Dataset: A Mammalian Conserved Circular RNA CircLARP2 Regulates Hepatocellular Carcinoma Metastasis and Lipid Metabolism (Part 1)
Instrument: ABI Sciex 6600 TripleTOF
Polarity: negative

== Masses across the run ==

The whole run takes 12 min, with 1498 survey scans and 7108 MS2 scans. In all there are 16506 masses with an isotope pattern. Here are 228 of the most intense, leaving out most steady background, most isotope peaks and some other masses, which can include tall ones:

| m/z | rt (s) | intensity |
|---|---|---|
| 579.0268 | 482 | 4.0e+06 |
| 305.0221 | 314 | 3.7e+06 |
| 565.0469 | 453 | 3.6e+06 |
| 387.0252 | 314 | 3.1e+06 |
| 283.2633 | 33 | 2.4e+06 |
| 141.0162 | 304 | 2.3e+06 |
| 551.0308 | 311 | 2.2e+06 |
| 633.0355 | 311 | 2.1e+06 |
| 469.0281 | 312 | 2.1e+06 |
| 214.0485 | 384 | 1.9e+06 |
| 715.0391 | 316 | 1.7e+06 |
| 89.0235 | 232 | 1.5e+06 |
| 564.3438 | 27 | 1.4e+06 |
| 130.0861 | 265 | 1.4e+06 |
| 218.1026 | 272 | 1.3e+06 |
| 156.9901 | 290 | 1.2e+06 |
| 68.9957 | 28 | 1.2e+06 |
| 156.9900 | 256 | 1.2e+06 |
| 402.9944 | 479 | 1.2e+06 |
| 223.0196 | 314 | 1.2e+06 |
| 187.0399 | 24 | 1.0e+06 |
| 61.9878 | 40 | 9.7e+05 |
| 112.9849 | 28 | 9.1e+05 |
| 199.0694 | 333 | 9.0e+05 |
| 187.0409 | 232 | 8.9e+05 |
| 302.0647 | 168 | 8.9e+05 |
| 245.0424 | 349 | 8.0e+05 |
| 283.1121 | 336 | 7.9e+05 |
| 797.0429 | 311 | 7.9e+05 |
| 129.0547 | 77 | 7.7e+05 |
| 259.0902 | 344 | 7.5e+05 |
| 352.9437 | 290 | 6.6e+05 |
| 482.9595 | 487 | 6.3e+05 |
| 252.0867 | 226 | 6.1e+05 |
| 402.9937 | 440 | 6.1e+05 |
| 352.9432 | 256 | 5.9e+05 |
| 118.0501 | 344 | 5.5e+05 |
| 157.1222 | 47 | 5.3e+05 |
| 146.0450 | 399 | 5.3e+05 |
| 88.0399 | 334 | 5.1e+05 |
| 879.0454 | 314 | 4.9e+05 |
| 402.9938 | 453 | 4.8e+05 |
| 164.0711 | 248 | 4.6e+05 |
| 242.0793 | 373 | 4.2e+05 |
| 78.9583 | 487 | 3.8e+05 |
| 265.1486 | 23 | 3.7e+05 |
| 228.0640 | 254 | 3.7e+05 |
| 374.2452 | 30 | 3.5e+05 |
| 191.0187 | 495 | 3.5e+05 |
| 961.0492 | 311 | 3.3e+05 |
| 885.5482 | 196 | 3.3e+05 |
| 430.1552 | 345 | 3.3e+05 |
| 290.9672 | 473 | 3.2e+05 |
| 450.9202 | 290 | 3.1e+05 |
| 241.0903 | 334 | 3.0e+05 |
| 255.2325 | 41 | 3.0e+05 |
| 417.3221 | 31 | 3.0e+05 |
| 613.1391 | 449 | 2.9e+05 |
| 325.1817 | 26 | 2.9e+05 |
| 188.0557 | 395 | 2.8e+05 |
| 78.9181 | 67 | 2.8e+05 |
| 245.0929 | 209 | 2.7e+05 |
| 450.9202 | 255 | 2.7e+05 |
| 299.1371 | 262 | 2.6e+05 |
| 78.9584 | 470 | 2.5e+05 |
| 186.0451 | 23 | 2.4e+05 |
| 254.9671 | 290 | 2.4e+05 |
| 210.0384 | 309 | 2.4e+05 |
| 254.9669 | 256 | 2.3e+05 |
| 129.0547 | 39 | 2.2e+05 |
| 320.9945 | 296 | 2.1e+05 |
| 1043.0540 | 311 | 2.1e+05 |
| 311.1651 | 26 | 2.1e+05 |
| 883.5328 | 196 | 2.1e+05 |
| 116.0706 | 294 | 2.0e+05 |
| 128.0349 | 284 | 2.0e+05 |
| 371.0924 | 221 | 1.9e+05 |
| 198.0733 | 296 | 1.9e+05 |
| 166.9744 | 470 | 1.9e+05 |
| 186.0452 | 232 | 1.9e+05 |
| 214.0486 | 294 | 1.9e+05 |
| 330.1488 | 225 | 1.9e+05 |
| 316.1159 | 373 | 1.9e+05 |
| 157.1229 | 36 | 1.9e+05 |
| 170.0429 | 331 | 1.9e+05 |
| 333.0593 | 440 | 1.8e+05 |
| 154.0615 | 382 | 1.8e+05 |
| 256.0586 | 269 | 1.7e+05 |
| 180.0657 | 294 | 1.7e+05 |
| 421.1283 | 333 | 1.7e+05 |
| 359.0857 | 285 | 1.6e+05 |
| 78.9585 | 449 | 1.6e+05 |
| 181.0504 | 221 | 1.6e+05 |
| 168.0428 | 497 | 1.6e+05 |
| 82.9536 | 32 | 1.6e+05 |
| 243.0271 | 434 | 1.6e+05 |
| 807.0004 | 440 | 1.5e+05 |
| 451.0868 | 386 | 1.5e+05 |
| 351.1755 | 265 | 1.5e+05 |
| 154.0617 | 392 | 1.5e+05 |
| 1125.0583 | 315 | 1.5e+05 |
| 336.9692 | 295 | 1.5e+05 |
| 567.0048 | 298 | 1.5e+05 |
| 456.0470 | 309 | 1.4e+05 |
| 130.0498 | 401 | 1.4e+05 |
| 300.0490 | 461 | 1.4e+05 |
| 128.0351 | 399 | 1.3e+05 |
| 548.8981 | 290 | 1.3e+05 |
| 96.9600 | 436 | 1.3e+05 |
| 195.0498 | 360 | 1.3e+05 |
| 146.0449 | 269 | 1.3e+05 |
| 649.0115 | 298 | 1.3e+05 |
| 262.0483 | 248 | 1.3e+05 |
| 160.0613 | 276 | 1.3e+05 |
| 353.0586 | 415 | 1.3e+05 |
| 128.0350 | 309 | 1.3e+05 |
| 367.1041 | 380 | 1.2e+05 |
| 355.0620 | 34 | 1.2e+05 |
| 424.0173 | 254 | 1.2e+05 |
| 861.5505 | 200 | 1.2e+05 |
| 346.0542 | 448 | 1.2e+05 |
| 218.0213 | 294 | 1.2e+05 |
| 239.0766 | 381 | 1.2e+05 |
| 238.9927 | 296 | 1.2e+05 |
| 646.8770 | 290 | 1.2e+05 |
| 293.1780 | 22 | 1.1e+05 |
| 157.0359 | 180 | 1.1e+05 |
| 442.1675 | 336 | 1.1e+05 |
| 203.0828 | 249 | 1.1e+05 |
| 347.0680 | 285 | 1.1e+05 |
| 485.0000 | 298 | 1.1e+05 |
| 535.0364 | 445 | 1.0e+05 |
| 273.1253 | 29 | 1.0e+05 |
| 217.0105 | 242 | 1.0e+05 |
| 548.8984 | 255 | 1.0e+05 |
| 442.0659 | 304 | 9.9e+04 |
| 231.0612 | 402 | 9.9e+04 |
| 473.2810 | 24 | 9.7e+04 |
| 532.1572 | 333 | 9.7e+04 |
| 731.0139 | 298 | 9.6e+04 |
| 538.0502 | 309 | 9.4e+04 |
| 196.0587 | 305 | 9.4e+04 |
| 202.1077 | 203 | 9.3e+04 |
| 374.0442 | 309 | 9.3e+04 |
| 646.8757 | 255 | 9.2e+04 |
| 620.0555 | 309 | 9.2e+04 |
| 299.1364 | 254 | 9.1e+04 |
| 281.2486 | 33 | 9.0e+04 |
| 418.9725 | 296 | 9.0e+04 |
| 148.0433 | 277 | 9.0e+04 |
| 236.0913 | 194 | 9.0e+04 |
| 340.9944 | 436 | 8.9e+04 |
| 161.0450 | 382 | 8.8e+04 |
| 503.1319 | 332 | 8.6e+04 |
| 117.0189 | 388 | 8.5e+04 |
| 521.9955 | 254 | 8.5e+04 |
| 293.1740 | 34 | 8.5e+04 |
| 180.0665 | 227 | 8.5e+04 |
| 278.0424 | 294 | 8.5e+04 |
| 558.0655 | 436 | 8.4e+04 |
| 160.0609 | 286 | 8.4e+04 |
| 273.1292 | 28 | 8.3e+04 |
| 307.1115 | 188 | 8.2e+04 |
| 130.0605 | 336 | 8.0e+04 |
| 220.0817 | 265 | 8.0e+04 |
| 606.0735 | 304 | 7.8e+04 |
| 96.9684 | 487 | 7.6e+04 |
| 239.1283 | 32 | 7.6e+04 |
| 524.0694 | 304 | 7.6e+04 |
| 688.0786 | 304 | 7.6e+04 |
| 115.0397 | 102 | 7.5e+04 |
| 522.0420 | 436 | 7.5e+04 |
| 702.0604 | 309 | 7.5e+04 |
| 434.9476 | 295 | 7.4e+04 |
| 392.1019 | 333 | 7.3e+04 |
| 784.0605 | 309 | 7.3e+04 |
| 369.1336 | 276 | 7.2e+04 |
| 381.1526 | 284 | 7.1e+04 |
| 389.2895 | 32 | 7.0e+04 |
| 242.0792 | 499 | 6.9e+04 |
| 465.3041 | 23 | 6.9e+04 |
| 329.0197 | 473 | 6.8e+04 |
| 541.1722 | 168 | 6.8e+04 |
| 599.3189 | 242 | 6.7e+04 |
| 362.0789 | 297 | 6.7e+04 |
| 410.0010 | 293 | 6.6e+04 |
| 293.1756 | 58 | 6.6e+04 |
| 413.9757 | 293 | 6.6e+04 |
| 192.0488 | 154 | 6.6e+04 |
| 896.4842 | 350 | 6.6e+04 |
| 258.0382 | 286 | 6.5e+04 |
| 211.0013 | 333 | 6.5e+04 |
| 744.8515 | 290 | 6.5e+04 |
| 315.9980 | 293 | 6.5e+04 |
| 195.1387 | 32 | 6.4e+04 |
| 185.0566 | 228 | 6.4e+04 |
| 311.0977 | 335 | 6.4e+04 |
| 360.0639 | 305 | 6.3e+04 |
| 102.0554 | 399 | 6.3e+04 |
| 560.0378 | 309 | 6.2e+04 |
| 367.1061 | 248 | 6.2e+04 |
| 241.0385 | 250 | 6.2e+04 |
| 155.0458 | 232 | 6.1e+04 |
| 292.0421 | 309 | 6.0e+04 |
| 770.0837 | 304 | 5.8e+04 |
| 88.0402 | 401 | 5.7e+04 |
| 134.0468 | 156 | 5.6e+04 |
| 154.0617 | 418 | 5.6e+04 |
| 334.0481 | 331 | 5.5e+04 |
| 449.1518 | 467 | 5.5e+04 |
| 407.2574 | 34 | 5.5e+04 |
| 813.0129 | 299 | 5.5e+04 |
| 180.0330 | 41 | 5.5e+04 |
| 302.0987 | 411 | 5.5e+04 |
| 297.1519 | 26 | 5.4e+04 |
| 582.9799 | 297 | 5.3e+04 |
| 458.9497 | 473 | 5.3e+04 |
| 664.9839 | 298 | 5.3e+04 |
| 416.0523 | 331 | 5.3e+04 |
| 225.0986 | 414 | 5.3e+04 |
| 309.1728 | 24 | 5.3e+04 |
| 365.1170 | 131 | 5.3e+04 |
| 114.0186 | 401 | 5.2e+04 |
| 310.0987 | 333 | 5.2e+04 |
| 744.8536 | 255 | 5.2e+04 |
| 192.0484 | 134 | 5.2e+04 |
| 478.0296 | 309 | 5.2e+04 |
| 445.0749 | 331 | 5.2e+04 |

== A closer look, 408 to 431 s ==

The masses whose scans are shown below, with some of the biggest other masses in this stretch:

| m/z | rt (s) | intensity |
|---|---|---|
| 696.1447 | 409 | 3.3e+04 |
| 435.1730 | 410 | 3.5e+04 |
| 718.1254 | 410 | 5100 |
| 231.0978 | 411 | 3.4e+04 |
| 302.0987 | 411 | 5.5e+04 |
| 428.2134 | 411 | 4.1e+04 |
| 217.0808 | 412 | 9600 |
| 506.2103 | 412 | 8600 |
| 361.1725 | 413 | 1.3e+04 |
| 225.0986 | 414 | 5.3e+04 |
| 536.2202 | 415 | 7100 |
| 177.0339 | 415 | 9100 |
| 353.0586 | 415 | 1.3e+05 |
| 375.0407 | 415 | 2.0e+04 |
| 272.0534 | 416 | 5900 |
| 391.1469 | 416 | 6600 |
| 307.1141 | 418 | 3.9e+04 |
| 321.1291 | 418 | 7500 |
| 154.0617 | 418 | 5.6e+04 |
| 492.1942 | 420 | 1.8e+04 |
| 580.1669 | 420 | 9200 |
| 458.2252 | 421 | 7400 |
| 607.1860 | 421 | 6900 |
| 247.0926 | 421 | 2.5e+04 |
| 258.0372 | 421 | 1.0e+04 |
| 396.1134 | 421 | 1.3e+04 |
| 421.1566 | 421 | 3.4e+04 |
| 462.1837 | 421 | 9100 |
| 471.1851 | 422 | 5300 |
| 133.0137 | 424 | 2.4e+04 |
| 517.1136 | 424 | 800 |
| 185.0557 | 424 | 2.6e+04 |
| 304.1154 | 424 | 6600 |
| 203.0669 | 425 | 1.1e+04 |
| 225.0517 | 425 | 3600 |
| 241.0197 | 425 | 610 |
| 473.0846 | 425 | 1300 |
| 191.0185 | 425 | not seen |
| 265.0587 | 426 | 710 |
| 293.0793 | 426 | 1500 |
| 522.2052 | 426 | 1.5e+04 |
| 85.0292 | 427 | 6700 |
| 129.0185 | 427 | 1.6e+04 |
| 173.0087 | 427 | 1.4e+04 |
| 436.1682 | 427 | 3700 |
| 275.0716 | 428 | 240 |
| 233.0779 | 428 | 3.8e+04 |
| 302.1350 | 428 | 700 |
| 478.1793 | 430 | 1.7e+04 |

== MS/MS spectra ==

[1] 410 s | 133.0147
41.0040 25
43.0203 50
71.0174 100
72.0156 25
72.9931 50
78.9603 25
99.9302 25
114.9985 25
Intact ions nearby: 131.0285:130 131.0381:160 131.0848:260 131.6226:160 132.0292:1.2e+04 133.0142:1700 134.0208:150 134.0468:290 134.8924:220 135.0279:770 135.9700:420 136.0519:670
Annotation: Composition C4H5O5-; not identified further. A better scan would help confirm this. Some main peaks are unassigned, so the spectrum may be mixed.

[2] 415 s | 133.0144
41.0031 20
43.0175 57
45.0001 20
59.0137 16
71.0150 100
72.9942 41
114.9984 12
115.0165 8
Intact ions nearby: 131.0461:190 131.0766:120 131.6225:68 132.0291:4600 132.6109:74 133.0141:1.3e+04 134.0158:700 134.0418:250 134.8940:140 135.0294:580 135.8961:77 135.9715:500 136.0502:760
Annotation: [M-H]-, C4H6O5, O=C(O)CC(O)C(=O)O, Malic acid [level 2]. Belongs to Hydroxy acids and derivatives.
Assigned peaks: 72.9942 C2HO3- (C2H4O2 lost) | 71.0150 C3H3O2- (CH2O3 lost) | 59.0137 C2H3O2- acetate or sugar cross-ring ion | 43.0175 C2H3O- (C2H2O4 lost) | 41.0031 C2HO- (C2H4O4 lost)

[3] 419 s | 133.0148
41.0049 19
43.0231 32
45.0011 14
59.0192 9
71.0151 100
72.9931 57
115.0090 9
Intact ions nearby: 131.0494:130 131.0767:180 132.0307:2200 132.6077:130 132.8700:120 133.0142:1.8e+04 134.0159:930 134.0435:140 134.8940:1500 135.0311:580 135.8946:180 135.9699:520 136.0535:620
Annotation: Composition C4H5O5-; not identified further.
Assigned peaks: 72.9931 C2HO3- (C2H4O2 lost) | 71.0151 C3H3O2- (CH2O3 lost)

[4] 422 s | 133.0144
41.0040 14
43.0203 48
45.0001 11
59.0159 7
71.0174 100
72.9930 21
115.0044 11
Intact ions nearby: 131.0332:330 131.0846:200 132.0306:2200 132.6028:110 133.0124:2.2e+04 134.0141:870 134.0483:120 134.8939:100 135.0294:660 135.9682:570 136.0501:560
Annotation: Neutral formula C4H6O5 ([M-H]-); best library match Malic acid, SMILES O=C(O)CC(O)C(=O)O. No standard was run, so an isomer is possible. Compound class: Organic acids and derivatives > Hydroxy acids and derivatives.
Assigned peaks: 115.0044 C4H3O4- (H2O lost) | 72.9930 C2HO3- (C2H4O2 lost) | 43.0203 C2H3O- (C2H2O4 lost) | 41.0040 C2HO- (C2H4O4 lost)

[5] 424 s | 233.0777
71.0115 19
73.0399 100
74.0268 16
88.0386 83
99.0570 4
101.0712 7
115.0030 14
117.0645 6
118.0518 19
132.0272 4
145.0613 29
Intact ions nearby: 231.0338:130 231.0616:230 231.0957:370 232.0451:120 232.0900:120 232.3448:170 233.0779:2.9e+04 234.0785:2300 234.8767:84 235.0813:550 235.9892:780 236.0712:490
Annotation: [M-H]- of C8H14N2O6; a weak lead is Thr-Asp, CC(O)C(N)C(=O)NC(CC(=O)O)C(=O)O or something close to it. Likely class: Carboxylic acids and derivatives.
Assigned peaks: 145.0613 C5H9N2O3- (C3H4O3 lost) | 118.0518 C4H8NO3- | 115.0030 C4H3O4- | 101.0712 C4H9N2O- | 99.0570 C4H7N2O- | 73.0399 C2H5N2O-

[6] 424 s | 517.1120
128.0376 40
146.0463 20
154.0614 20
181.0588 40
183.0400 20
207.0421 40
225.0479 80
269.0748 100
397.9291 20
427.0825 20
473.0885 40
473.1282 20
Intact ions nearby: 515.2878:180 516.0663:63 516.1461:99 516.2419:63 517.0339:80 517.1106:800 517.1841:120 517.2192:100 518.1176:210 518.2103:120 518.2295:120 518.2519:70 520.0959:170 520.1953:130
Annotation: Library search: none. Candidate ion formulas, none certain: C15H27N4O12P2-, score 0.22.

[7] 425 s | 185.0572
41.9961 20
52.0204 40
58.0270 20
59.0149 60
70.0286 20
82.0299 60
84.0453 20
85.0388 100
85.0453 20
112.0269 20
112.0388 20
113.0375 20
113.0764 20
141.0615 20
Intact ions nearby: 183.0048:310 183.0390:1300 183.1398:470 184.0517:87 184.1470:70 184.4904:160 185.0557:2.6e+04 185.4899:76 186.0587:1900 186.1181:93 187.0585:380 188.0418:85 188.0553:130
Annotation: Composition C7H9N2O4-; not identified further. This ion alone may not settle the call.

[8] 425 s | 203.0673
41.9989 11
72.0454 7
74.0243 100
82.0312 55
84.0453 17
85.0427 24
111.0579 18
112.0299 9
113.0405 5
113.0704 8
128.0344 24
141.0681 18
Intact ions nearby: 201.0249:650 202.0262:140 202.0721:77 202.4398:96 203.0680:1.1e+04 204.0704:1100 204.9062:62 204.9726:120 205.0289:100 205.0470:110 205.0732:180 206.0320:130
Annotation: Composition C7H11N2O5-; not identified further. Likely class: Carboxylic acids and derivatives.
Assigned peaks: 141.0681 C6H9N2O2- (CH2O3 lost) | 128.0344 C5H6NO3- (C2H5NO2 lost) | 84.0453 C4H6NO- | 82.0312 C4H4NO- | 74.0243 C2H4NO2- | 72.0454 C3H6NO- | 41.9989 CNO-

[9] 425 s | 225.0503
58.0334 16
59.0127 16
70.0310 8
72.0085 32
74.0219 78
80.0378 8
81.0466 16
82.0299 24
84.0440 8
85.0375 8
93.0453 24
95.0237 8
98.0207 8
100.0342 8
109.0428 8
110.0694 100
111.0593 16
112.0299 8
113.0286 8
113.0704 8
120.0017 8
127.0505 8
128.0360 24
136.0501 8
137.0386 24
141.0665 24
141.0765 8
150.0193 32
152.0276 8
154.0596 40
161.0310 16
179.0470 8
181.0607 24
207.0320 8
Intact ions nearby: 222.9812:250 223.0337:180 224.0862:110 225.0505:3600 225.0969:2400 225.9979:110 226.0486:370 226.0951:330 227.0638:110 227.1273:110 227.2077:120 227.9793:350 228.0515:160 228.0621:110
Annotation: Ion formula probably C7H10N2NaO5-. This ion alone may not settle the call.

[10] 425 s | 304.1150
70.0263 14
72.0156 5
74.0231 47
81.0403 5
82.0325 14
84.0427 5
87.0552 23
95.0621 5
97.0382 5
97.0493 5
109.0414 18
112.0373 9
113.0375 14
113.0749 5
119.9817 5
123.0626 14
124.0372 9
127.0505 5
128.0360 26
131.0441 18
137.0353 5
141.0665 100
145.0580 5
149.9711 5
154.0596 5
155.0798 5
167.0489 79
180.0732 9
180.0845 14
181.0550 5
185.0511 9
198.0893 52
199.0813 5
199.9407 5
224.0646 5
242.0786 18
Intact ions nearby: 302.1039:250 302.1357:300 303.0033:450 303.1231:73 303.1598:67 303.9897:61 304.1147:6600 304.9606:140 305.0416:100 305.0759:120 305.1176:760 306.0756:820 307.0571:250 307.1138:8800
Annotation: Ion C11H18N3O7-, likely [M-H]- of C11H19N3O7; structure open.
Assigned peaks: 242.0786 C9H12N3O5- (C2H6O2 lost) | 199.0813 C6H15O7- | 198.0893 C8H12N3O3- | 141.0665 C6H9N2O2- | 137.0353 C6H5N2O2- | 128.0360 C5H6NO3- | 127.0505 C5H7N2O2- | 109.0414 C5H5N2O- | 95.0621 C5H7N2- | 87.0552 C3H7N2O-

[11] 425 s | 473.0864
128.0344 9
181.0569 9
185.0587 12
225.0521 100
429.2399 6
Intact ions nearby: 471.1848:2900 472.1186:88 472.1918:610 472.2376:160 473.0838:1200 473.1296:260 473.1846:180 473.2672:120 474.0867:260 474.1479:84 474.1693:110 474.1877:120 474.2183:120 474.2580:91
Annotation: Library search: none. Candidate ion formulas, none certain: C18H21N2O11S-, score 0.29.

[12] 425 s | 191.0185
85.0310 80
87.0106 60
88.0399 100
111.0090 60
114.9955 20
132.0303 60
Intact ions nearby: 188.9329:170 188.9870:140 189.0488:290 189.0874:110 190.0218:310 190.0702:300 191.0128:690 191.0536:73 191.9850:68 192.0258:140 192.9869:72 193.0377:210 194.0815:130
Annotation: Ion formula probably C6H7O7-. Some main peaks are unassigned, so the spectrum may be mixed.

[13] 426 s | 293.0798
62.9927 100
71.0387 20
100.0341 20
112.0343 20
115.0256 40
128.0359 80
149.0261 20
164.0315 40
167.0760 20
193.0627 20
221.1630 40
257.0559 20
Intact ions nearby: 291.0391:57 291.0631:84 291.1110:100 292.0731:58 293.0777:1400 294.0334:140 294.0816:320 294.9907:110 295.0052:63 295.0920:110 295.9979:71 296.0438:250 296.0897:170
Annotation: Ion formula probably C10H17N2O6S-. A better scan would help confirm this.

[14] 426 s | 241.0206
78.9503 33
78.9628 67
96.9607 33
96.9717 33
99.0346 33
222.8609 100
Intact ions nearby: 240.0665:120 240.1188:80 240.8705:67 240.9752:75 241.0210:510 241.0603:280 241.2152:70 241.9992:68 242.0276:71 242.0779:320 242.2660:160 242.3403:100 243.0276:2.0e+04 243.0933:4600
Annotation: Likely inorganic or metal-containing ion. The spectrum may be mixed.

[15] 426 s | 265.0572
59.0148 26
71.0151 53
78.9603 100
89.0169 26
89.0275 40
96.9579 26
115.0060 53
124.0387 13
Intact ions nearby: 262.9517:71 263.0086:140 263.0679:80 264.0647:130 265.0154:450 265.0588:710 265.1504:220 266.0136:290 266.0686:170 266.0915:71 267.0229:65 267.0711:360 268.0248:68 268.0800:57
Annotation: Ion C9H13O9-, likely [M-H]- of C9H14O9; structure open. Some main peaks are unassigned, so the spectrum may be mixed. The spectrum may be mixed.

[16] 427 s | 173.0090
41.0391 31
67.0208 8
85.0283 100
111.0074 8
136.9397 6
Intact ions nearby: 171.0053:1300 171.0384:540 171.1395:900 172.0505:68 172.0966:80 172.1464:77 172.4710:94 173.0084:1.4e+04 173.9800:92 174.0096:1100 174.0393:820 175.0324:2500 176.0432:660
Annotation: [M-H]- of C6H6O6, probably Aconitic acid, O=C(O)C=C(CC(=O)O)C(=O)O. Likely class: Carboxylic acids and derivatives.
Assigned peaks: 111.0074 C5H3O3- (CH2O3 lost) | 85.0283 C4H5O2- (C2O4 lost) | 41.0391 C3H5-
Chance of each structure for C6H6O6 [M-H]-: Aconitic acid, O=C(O)C=C(CC(=O)O)C(=O)O, p=80% | 3,4-dihydroxyhexa-2,4-dienedioic acid, O=C(O)C=C(O)C(O)=CC(=O)O, p=3% | none of these, p=17%

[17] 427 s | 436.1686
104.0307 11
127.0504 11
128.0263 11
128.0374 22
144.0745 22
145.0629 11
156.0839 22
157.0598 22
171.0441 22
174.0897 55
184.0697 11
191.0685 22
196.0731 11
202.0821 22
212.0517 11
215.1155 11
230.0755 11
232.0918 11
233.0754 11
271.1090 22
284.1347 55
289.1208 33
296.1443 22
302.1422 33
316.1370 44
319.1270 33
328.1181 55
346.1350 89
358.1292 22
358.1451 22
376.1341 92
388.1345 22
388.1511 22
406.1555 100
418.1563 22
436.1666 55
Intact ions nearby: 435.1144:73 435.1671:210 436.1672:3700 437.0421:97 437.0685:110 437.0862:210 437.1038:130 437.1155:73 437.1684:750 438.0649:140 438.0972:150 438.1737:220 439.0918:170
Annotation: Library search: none. Candidate ion formulas, none certain: C21H24F2N3O5-, score 0.18. Precursor loses H2O to 418.1563, CH2O to 406.1555.

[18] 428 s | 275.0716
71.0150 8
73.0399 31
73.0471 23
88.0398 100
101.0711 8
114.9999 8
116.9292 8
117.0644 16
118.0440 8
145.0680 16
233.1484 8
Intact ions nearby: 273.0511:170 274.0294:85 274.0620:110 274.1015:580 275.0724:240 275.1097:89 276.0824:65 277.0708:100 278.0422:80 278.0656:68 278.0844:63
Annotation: Ion formula probably C10H15N2O5S-. This ion alone may not settle the call. The spectrum may be mixed.
Assigned peaks: 145.0680 C7H13OS- | 101.0711 C4H9N2O- | 88.0398 C3H6NO2- | 73.0399 C2H5N2O- | 71.0150 C3H3O2-

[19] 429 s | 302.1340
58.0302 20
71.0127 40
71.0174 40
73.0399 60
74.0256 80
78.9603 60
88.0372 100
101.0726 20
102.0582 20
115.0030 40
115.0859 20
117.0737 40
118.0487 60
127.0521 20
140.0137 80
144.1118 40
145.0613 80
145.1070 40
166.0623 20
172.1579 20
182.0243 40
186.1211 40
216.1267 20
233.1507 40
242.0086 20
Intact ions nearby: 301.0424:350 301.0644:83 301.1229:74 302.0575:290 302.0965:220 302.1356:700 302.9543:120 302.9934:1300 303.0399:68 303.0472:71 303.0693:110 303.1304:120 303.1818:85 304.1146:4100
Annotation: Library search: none. Formula: undetermined. By mass alone: 115.0030 C4H3O4-, 101.0726 C4H9N2O-, 74.0256 C2H4NO2-, 73.0399 C2H5N2O-, 71.0127 C3H3O2-, 58.0302 C2H4NO-. Possible markers: 74.0256 (glycinate).

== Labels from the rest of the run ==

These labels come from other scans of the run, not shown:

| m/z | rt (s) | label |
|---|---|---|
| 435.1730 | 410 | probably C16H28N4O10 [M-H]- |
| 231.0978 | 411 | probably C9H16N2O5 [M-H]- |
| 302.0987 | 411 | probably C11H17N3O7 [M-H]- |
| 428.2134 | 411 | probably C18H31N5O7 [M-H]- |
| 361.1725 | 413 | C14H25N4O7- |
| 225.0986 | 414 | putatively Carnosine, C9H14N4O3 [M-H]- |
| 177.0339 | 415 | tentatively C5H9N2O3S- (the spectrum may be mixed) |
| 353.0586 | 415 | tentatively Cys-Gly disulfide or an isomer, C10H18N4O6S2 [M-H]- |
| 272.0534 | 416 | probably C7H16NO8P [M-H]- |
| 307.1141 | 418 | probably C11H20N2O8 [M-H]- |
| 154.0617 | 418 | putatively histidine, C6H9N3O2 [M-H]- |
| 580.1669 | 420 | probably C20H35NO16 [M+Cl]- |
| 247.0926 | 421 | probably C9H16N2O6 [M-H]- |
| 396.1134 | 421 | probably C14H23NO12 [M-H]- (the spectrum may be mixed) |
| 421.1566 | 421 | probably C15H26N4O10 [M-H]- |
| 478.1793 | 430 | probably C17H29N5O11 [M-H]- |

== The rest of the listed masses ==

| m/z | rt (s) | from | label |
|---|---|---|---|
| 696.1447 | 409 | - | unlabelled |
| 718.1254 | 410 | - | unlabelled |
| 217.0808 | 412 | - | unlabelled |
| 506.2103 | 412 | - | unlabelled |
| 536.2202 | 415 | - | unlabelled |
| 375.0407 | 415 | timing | probably [M+Na-2H]- of the molecule that gives 353.0586 (tentatively Cys-Gly disulfide or an isomer) |
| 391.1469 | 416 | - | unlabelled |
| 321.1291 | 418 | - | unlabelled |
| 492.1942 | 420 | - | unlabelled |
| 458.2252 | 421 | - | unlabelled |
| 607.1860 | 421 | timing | probably [M+NO3]- of the molecule that gives 580.1669 (C20H35NO16) |
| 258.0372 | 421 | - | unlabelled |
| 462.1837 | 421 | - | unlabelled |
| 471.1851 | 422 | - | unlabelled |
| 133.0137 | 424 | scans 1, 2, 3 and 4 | putatively Malic acid, C4H6O5 [M-H]- |
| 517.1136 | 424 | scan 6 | unlabelled |
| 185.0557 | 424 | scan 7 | probably C7H9N2O4- |
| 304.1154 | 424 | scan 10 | probably C11H19N3O7 [M-H]- |
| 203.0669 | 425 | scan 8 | C7H11N2O5- |
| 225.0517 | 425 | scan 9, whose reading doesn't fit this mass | unlabelled |
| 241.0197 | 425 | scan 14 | probably an inorganic or metal-containing ion |
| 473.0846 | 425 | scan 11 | unlabelled |
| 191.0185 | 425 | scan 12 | tentatively C6H7O7- (the spectrum may be mixed) (not in the survey scan, so doubtful) |
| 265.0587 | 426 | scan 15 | probably C9H14O9 [M-H]- (the spectrum may be mixed) |
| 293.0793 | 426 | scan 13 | tentatively C10H17N2O6S- |
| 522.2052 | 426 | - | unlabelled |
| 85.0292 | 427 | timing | probably an in-source fragment of the molecule that gives 173.0087 (likely Aconitic acid) |
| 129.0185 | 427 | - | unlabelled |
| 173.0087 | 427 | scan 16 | likely Aconitic acid, C6H6O6 [M-H]- |
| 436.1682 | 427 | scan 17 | unlabelled |
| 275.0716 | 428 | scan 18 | tentatively C10H15N2O5S- (the spectrum may be mixed) |
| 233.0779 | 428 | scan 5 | tentatively Thr-Asp or an isomer, C8H14N2O6 [M-H]- |
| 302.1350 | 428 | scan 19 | unlabelled |

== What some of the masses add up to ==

- At 415 s, 2 masses probably come from one molecule, tentatively Cys-Gly disulfide or an isomer (C10H18N4O6S2): 353.0586 [M-H]- and 375.0407 [M+Na-2H]-.
- At 420 s, 2 masses probably come from one molecule, C20H35NO16: 580.1669 [M+Cl]- and 607.1860 [M+NO3]-.
- At 427 s, 2 masses probably come from one molecule, likely Aconitic acid (C6H6O6): 173.0087 [M-H]- and 85.0292 fragment.